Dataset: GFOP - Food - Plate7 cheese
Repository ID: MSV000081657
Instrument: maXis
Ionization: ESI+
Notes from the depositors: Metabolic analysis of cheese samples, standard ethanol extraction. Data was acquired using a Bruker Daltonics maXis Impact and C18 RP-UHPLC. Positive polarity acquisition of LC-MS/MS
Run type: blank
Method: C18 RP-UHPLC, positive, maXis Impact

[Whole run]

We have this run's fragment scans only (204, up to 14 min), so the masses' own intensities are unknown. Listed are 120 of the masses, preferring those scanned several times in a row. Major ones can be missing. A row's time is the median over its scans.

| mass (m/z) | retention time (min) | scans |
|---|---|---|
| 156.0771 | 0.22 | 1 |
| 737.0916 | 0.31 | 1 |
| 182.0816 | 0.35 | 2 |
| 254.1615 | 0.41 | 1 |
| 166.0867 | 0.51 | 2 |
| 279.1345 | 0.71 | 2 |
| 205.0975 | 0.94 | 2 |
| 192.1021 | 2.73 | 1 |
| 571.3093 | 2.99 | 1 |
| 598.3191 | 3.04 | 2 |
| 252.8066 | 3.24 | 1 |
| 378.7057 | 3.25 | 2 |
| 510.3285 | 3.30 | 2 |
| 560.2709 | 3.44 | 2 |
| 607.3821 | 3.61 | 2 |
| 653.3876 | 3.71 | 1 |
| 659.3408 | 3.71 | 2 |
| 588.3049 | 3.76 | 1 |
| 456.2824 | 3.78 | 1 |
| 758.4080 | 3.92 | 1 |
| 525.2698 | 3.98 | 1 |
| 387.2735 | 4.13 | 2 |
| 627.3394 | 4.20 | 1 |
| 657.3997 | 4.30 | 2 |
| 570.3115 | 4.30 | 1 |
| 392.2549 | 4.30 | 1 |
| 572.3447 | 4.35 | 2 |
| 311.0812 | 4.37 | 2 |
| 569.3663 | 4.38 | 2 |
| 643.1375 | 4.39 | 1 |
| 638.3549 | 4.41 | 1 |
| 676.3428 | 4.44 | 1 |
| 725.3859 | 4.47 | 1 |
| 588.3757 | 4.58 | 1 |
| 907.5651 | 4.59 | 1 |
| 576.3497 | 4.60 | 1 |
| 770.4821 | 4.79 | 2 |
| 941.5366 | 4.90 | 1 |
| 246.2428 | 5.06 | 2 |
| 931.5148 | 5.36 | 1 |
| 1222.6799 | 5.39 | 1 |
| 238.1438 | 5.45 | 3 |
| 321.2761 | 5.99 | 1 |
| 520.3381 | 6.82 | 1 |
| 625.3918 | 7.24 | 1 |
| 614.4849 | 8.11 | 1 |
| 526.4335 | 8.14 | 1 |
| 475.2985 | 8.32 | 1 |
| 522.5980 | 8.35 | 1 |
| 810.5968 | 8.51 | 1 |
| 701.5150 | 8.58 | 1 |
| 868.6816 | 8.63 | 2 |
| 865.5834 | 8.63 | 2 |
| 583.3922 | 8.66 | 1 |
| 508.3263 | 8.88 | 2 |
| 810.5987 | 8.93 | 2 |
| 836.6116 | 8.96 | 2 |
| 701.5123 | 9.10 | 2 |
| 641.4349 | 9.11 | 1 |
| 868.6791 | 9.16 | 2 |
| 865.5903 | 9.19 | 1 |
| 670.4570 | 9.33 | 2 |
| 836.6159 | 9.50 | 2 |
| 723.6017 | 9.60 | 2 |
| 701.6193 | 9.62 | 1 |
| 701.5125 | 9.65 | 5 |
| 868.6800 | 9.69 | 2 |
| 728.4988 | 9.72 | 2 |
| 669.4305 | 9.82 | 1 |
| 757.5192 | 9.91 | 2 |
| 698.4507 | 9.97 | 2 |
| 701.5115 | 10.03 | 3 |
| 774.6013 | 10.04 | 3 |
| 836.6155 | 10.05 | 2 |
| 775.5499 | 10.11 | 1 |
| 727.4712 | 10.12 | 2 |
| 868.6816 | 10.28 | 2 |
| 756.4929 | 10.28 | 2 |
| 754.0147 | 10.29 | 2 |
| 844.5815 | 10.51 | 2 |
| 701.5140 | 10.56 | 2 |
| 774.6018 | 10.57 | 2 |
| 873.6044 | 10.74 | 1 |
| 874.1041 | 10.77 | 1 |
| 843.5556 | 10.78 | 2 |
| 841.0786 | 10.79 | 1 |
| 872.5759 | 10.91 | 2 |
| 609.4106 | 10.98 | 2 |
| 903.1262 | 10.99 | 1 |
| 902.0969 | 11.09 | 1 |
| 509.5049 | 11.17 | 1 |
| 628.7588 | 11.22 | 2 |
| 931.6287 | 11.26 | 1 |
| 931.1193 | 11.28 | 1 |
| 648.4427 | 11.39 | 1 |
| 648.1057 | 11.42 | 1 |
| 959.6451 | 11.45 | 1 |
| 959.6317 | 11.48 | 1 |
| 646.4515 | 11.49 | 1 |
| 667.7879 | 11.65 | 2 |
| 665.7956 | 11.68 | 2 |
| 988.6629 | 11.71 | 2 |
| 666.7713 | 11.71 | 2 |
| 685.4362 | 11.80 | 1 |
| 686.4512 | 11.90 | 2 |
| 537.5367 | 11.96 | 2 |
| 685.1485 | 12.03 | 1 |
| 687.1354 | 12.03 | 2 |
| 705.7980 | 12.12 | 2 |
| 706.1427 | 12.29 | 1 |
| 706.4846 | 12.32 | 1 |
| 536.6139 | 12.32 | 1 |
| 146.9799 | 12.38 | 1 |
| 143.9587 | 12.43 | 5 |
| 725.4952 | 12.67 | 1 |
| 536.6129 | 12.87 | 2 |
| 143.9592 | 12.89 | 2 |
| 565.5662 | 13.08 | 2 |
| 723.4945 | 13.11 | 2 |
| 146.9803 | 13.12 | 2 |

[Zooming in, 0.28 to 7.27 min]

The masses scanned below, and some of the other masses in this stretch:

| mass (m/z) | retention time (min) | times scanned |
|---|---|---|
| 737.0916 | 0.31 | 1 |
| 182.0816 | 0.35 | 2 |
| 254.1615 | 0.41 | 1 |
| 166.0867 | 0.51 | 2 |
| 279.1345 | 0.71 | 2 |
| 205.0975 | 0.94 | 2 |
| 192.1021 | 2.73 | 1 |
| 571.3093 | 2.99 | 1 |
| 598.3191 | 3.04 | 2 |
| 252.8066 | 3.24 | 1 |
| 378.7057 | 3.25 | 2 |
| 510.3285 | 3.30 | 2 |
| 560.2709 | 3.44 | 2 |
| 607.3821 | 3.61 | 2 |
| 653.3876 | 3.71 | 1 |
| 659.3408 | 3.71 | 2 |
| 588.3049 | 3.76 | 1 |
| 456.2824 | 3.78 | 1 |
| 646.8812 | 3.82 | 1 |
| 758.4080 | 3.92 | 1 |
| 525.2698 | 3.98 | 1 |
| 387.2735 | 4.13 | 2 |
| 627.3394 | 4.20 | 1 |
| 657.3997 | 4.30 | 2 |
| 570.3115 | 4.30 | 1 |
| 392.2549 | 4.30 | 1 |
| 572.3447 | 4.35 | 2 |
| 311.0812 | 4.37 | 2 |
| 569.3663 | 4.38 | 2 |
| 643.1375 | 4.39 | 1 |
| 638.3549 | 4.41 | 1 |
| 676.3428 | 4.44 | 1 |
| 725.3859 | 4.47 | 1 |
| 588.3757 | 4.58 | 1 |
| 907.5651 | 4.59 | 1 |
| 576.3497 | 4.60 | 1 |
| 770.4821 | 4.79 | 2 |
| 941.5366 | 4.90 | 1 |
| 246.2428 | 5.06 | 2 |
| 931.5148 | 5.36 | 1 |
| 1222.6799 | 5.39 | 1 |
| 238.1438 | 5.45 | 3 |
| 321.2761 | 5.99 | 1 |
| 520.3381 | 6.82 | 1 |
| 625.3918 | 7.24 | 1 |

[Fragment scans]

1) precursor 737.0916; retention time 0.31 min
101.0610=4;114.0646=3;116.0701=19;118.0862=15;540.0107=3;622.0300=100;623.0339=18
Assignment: Low-mass fragments fit 118.0862 C5H12NO2+, 116.0701 C5H10NO2+. No confident formula. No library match.

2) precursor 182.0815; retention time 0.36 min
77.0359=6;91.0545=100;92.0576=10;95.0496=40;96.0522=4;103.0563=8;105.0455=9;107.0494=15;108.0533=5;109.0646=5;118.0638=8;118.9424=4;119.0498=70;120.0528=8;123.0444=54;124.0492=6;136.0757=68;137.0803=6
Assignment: Neutral formula C9H11NO3 ([M+H]+); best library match Tyrosine, SMILES OC(=O)C(N)Cc1ccc(O)cc1. Class: Organic acids and derivatives > Carboxylic acids and derivatives.
Fragment ions: 136.0757 C8H10NO+ tyrosine immonium; 123.0444 C7H7O2+ (C2H5NO lost); 119.0498 C8H7O+ (CH5NO2 lost); 107.0494 C7H7O+ hydroxybenzyl; 95.0496 C6H7O+ (*c1ccc(O)cc1); 91.0545 C7H7+ benzyl/tropylium

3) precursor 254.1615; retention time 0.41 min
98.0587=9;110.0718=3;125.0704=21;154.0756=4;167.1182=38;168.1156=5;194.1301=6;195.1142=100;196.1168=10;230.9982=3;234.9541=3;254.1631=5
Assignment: [M+H]+ of C11H19N5O2; a weak lead is Verpacamide A, NC(N)=NCCCC1NC(=O)C2CCCN2C1=O or something close to it. Confidence 0.68. Class: Carboxylic acids and derivatives.
Fragment ions: 254.1631 precursor; 195.1142 C10H15N2O2+ (CH5N3 lost); 194.1301 C10H16N3O+ (CH4N2O lost); 167.1182 C9H15N2O+ (C2H5N3O lost); 125.0704 C6H9N2O+

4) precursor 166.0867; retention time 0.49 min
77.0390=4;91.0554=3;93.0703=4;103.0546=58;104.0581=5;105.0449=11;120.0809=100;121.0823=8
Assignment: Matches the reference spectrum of Phenylalanine. Formula C9H11NO2, ion [M+H]+, structure NC(Cc1ccccc1)C(=O)O. Compound class: Carboxylic acids and derivatives.
Fragment ions: 120.0809 C8H10N+ phenylalanine immonium; 103.0546 C8H7+ (CH5NO2 lost); 93.0703 C7H9+ (*Cc1ccccc1); 91.0554 C7H7+ benzyl/tropylium

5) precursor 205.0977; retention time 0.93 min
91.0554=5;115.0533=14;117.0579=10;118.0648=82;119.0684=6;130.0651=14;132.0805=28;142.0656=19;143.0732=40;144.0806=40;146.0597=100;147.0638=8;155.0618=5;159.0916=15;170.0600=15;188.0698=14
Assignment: Putatively Tryptophan (C11H12N2O2, [M+H]+): NC(Cc1c[nH]c2ccccc12)C(=O)O. Compound class: Organoheterocyclic compounds / Indoles and derivatives.
Fragment ions: 188.0698 C11H10NO2+ (NH3 lost); 170.0600 C11H8NO+ (H2O + NH3 lost); 159.0916 C10H11N2+ tryptophan immonium; 146.0597 C9H8NO+ (C2H5NO lost); 144.0806 C10H10N+ (CH3NO2 lost); 143.0732 C10H9N+•; 142.0656 C10H8N+ (CH5NO2 lost); 132.0805 C9H10N+ (*Cc1c[nH]c2ccccc12); 130.0651 C9H8N+ indolylmethyl (quinolinium); 118.0648 C8H8N+ (*c1c[nH]c2ccccc12); 91.0554 C7H7+

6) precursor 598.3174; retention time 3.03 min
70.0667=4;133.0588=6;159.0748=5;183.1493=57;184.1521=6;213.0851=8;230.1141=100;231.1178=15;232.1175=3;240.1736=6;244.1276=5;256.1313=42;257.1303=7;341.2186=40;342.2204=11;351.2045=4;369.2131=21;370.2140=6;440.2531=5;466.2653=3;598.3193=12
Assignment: Likely formula C26H43N7O9 ([M+H]+, ion C26H44N7O9+). Confidence 0.97. Class: Polypeptides.
Fragment ions: 598.3193 precursor; 257.1303 C15H17N2O2+; 256.1313 C12H14N7+; 183.1493 C10H19N2O+
Structure candidates for C26H43N7O9 [M+H]+, most likely first: CCC(C)C(NC(=O)C1CCCN1C(=O)CNC(=O)C(N)C(C)O)C(=O)N1CCCC1C(=O)NC(CC(N)=O)C(=O)O (in silico) (0.15); something else (0.85)

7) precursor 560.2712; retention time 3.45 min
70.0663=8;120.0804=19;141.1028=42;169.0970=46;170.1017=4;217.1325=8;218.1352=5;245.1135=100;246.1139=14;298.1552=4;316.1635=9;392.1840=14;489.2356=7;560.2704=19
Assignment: [M+H]+ of C27H37N5O8; probably CC(N)C(=O)N1CCCC1C(=O)NC(Cc1ccccc1)C(=O)N1CCCC1C(=O)NC(CCC(=O)O)C(=O)O or a near isomer. Confidence 0.78. Class: Polypeptides.
Fragment ions: 560.2704 precursor; 489.2356 C24H33N4O7+ (C3H5NO lost); 298.1552 C17H20N3O2+; 245.1135 C10H17N2O5+; 169.0970 C8H13N2O2+; 141.1028 C7H13N2O+; 120.0804 C8H10N+

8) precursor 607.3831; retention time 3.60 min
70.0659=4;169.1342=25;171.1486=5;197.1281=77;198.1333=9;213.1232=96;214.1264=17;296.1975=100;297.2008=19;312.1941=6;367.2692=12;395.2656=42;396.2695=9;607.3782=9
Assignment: [M+H]+ of C30H50N6O7; a weak lead is CC(C)C(NC(=O)C1CCCN1)C(=O)NC(C(=O)NC(C(=O)N1CCCC1C(=O)N1CCCC1C(=O)O)C(C)C)C(C)C or something close to it. Confidence 0.65. Class: Polypeptides.
Fragment ions: 607.3782 precursor; 395.2656 C20H35N4O4+; 296.1975 C15H26N3O3+; 213.1232 C10H17N2O3+; 197.1281 C10H17N2O2+; 171.1486 C9H19N2O+; 169.1342 C9H17N2O+

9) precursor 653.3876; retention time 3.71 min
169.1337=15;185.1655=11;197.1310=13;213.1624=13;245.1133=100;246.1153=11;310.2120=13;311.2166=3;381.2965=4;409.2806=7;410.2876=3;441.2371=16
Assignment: [M+H]+ of C31H52N6O9; a weak lead is CC(C)CC(NC(=O)C(N)C(C)C)C(=O)N1CCCC1C(=O)NC(C(=O)N1CCCC1C(=O)NC(CCC(=O)O)C(=O)O)C(C)C or something close to it. Confidence 0.56.
Fragment ions: 441.2371 C20H33N4O7+; 310.2120 C16H28N3O3+; 245.1133 C10H17N2O5+; 185.1655 C10H21N2O+; 169.1337 C9H17N2O+

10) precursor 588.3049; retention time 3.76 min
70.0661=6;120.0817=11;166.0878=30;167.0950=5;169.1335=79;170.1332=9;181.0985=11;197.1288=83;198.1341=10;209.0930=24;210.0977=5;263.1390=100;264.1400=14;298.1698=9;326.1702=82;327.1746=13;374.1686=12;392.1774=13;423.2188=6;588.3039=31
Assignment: [M+H]+ of C29H41N5O8; probably CC(C)C(NC(=O)C1CCCN1)C(=O)NC(CCC(=O)O)C(=O)N1CCCC1C(=O)NC(Cc1ccccc1)C(=O)O or a near isomer. Confidence 0.80. Class: Polypeptides.
Fragment ions: 588.3039 precursor; 392.1774 C14H26N5O8+; 374.1686 C14H24N5O7+; 326.1702 C15H24N3O5+; 263.1390 C14H19N2O3+; 209.0930 C10H13N2O3+; 197.1288 C10H17N2O2+; 181.0985 C9H13N2O2+; 169.1335 C9H17N2O+; 120.0817 C8H10N+; 70.0661 C4H8N+

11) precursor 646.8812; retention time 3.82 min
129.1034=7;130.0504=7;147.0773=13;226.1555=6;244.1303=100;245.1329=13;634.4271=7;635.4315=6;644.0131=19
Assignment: Low-mass fragments fit 130.0504 C5H8NO3+, 129.1034 C6H13N2O+. No confident formula. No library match.

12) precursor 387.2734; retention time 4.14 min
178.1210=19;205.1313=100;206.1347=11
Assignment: Ion formula C20H36N4NaO2+; adduct and structure open. Confidence 0.98.
Fragment ions: 205.1313 C10H18N2NaO+; 178.1210 C9H17NNaO+

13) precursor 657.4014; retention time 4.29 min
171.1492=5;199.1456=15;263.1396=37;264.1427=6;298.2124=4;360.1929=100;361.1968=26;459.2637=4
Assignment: [M+H]+ of C34H52N6O7; probably CC(C)C(N)C(=O)NC(C(=O)NC(C(=O)N1CCCC1C(=O)N1CCCC1C(=O)NC(Cc1ccccc1)C(=O)O)C(C)C)C(C)C or a near isomer. Confidence 0.72. Class: Polypeptides.
Fragment ions: 360.1929 C19H26N3O4+; 298.2124 C15H28N3O3+; 263.1396 C14H19N2O3+; 199.1456 C10H19N2O2+; 171.1492 C9H19N2O+

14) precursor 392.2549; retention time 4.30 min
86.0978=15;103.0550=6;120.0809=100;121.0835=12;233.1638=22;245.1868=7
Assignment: [M+H]+ of C21H33N3O4; a weak lead is Phe-Leu-Ile, CCC(C)C(NC(=O)C(CC(C)C)NC(=O)C(N)Cc1ccccc1)C(=O)O or something close to it. Confidence 0.53. Class: Polypeptides.
Fragment ions: 245.1868 C12H25N2O3+; 120.0809 C8H10N+; 103.0550 C8H7+

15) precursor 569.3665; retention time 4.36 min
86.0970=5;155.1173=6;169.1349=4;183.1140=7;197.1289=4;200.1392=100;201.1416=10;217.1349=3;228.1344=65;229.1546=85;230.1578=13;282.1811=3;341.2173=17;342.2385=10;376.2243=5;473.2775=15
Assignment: Likely formula C27H48N6O7 ([M+H]+, ion C27H49N6O7+). Confidence 0.87. Class: Polypeptides.
Fragment ions: 473.2775 C25H37N4O5+; 376.2243 C20H30N3O4+; 342.2385 C17H32N3O4+; 341.2173 C16H29N4O4+; 229.1546 C11H21N2O3+; 228.1344 C10H18N3O3+; 200.1392 C9H18N3O2+; 197.1289 C10H17N2O2+; 183.1140 C9H15N2O2+; 155.1173 C8H15N2O+; 86.0970 C5H12N+

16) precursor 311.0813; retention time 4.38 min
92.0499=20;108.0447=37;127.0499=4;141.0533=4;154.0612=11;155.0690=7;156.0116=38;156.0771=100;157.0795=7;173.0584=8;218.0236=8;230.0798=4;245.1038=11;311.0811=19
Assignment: [M+H]+ of C12H14N4O4S, probably Sulfadimethoxine, COc1cc(NS(=O)(=O)c2ccc(N)cc2)nc(OC)n1. Confidence 0.79. Class: Benzene and substituted derivatives.
Fragment ions: 311.0811 precursor; 245.1038 C12H13N4O2+ (H2O2S lost); 218.0236 C6H8N3O4S+ (*S(=O)(=O)Nc1cc(OC)nc(OC)n1); 156.0771 C6H10N3O2+ (*Nc1cc(OC)nc(OC)n1); 156.0116 C6H6NO2S+ (*S(=O)(=O)c1ccc(N)cc1); 154.0612 C6H8N3O2+ (*Nc1cc(OC)nc(OC)n1); 127.0499 C5H7N2O2+; 108.0447 C6H6NO+; 92.0499 C6H6N+ (*c1ccc(N)cc1)
Structure candidates for C12H14N4O4S [M+H]+, most likely first: Sulfadimethoxine, COc1cc(NS(=O)(=O)c2ccc(N)cc2)nc(OC)n1 (0.79); sulphamoprine, COc1cc(OC)nc(NS(=O)(=O)c2ccc(N)cc2)n1 (0.09); Sulfadoxine, COc1ncnc(NS(=O)(=O)c2ccc(N)cc2)c1OC (0.05); something else (0.07)

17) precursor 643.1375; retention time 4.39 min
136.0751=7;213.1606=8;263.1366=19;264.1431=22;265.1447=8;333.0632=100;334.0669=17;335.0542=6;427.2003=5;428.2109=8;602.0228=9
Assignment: Appears at about the same time as scan 16, and the two masses fit one molecule, C12H14N4O4S, as [M+H]+ there and [2M+Na]+ here. [2M+Na]+ of C12H14N4O4S, probably Sulfadimethoxine, COc1cc(NS(=O)(=O)c2ccc(N)cc2)nc(OC)n1. Confidence 0.73. Class: Benzene and substituted derivatives. Another ion of the same compound would help confirm this.
Fragment ions: 136.0751 C8H10NO+

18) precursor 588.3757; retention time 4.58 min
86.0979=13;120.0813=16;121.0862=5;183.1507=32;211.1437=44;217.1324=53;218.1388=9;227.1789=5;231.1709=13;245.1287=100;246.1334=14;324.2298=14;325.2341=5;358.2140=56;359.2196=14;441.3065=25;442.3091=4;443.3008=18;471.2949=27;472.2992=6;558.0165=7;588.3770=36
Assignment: Likely formula C31H49N5O6 ([M+H]+, ion C31H50N5O6+). Confidence 0.99. Class: Polypeptides.
Fragment ions: 588.3770 precursor; 471.2949 C26H39N4O4+; 443.3008 C25H39N4O3+; 441.3065 C22H41N4O5+; 358.2140 C20H28N3O3+; 324.2298 C17H30N3O3+; 245.1287 C14H17N2O2+; 231.1709 C11H23N2O3+; 227.1789 C17H23+; 218.1388 C10H20NO4+; 211.1437 C11H19N2O2+; 120.0813 C8H10N+
Structure candidates for C31H49N5O6 [M+H]+, most likely first: CCC(C)C(NC(=O)C(NC(=O)C1CCCN1C(=O)C(N)Cc1ccccc1)C(C)CC)C(=O)NC(C(=O)O)C(C)C (0.15); CCC(C)C(NC(=O)C1CCCN1C(=O)C(N)Cc1ccccc1)C(=O)NC(CC(C)C)C(=O)NC(C(=O)O)C(C)C (0.04); something else (0.81)

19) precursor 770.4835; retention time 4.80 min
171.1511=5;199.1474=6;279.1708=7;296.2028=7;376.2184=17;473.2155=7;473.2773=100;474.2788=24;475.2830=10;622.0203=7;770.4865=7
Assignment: Likely formula C40H63N7O8 ([M+H]+, ion C40H64N7O8+). Confidence 0.94. Class: Polypeptides.
Fragment ions: 770.4865 precursor; 473.2773 C25H37N4O5+; 376.2184 C15H30N5O6+; 296.2028 C20H26NO+; 279.1708 C15H23N2O3+; 199.1474 C15H19+
Structure candidates for C40H63N7O8 [M+H]+, most likely first: CC(C)CC(NC(=O)C(Cc1ccccc1)NC(=O)C1CCCN1C(=O)C1CCCN1C(=O)C(NC(=O)C(NC(=O)C(N)C(C)C)C(C)C)C(C)C)C(=O)O (in silico) (0.15); something else (0.85)

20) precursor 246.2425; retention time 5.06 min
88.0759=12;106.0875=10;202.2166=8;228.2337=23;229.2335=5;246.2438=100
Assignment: Ion formula C14H32NO2+; adduct and structure open. Confidence 1.00. Class: Fatty Acyls.
Fragment ions: 246.2438 precursor; 228.2337 C14H30NO+ (H2O lost); 202.2166 C12H28NO+ (C2H4O lost)

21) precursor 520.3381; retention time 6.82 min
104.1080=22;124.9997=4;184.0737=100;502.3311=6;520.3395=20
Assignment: Likely formula C26H50NO7P ([M+H]+, ion C26H51NO7P+). Confidence 0.98. Class: Glycerophospholipids.
Fragment ions: 520.3395 precursor; 502.3311 C26H49NO6P+ (H2O lost); 184.0737 C5H15NO4P+; 124.9997 C2H6O4P+; 104.1080 C5H14NO+

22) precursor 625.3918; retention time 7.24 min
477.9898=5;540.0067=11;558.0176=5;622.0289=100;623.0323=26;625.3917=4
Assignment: Ion formula C32H58NaO10+; adduct and structure open. Another ion of the same compound would help confirm this. Some main peaks are unassigned, so the spectrum may be mixed.

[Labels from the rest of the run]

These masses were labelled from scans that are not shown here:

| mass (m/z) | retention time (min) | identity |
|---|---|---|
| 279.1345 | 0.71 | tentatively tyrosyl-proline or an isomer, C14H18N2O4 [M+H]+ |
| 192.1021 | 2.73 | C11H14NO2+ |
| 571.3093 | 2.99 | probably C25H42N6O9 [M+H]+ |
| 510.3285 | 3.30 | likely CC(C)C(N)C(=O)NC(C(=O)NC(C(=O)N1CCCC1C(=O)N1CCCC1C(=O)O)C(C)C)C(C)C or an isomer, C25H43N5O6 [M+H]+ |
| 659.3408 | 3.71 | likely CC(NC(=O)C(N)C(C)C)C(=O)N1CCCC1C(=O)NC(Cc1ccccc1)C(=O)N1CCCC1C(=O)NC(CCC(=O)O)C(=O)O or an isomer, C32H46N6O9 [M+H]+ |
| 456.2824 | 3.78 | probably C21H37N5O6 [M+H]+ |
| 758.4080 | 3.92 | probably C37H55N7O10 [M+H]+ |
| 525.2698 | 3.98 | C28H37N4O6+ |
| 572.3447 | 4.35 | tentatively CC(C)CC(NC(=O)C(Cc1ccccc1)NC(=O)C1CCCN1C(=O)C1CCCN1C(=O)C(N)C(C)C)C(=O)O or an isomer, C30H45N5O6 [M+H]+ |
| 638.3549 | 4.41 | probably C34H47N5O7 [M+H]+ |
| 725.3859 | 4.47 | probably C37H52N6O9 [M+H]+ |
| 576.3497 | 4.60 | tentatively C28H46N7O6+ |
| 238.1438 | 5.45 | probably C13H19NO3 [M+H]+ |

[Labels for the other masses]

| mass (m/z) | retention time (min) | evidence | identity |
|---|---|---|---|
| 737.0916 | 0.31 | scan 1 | unknown |
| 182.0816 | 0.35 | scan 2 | putatively Tyrosine, C9H11NO3 [M+H]+ |
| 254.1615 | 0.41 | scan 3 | tentatively Verpacamide A or an isomer, C11H19N5O2 [M+H]+ |
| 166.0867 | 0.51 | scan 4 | putatively Phenylalanine, C9H11NO2 [M+H]+ |
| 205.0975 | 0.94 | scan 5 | putatively Tryptophan, C11H12N2O2 [M+H]+ |
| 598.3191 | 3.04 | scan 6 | probably C26H43N7O9 [M+H]+ |
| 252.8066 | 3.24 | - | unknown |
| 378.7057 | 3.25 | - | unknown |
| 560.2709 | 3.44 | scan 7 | likely CC(N)C(=O)N1CCCC1C(=O)NC(Cc1ccccc1)C(=O)N1CCCC1C(=O)NC(CCC(=O)O)C(=O)O or an isomer, C27H37N5O8 [M+H]+ |
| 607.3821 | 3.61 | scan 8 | tentatively CC(C)C(NC(=O)C1CCCN1)C(=O)NC(C(=O)NC(C(=O)N1CCCC1C(=O)N1CCCC1C(=O)O)C(C)C)C(C)C or an isomer, C30H50N6O7 [M+H]+ |
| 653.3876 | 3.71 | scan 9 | tentatively CC(C)CC(NC(=O)C(N)C(C)C)C(=O)N1CCCC1C(=O)NC(C(=O)N1CCCC1C(=O)NC(CCC(=O)O)C(=O)O)C(C)C or an isomer, C31H52N6O9 [M+H]+ |
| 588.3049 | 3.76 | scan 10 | likely CC(C)C(NC(=O)C1CCCN1)C(=O)NC(CCC(=O)O)C(=O)N1CCCC1C(=O)NC(Cc1ccccc1)C(=O)O or an isomer, C29H41N5O8 [M+H]+ |
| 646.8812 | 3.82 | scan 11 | unknown |
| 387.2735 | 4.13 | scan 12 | C20H36N4NaO2+ |
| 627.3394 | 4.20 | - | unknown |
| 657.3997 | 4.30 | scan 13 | likely CC(C)C(N)C(=O)NC(C(=O)NC(C(=O)N1CCCC1C(=O)N1CCCC1C(=O)NC(Cc1ccccc1)C(=O)O)C(C)C)C(C)C or an isomer, C34H52N6O7 [M+H]+ |
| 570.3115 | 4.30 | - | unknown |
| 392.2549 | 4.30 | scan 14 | tentatively Phe-Leu-Ile or an isomer, C21H33N3O4 [M+H]+ |
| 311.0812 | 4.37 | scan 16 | likely Sulfadimethoxine, C12H14N4O4S [M+H]+, often an added standard |
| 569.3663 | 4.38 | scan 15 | probably C27H48N6O7 [M+H]+ |
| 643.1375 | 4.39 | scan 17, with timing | probably [2M+Na]+ of the molecule that gives 311.0812 (likely Sulfadimethoxine), often an added standard |
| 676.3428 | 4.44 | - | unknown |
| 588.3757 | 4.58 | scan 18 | probably C31H49N5O6 [M+H]+ |
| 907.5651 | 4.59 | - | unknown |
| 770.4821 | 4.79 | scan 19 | probably C40H63N7O8 [M+H]+ |
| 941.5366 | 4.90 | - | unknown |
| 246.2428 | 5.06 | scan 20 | C14H32NO2+ |
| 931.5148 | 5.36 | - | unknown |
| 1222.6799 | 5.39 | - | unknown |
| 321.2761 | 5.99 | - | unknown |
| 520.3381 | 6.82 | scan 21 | probably C26H50NO7P [M+H]+ |
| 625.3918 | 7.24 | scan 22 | probably C32H58NaO10+ (the spectrum may be mixed) |

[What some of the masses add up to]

- At 4.37 min, 2 masses probably come from one molecule, likely Sulfadimethoxine (C12H14N4O4S), often an added standard: 311.0812 [M+H]+ and 643.1375 [2M+Na]+.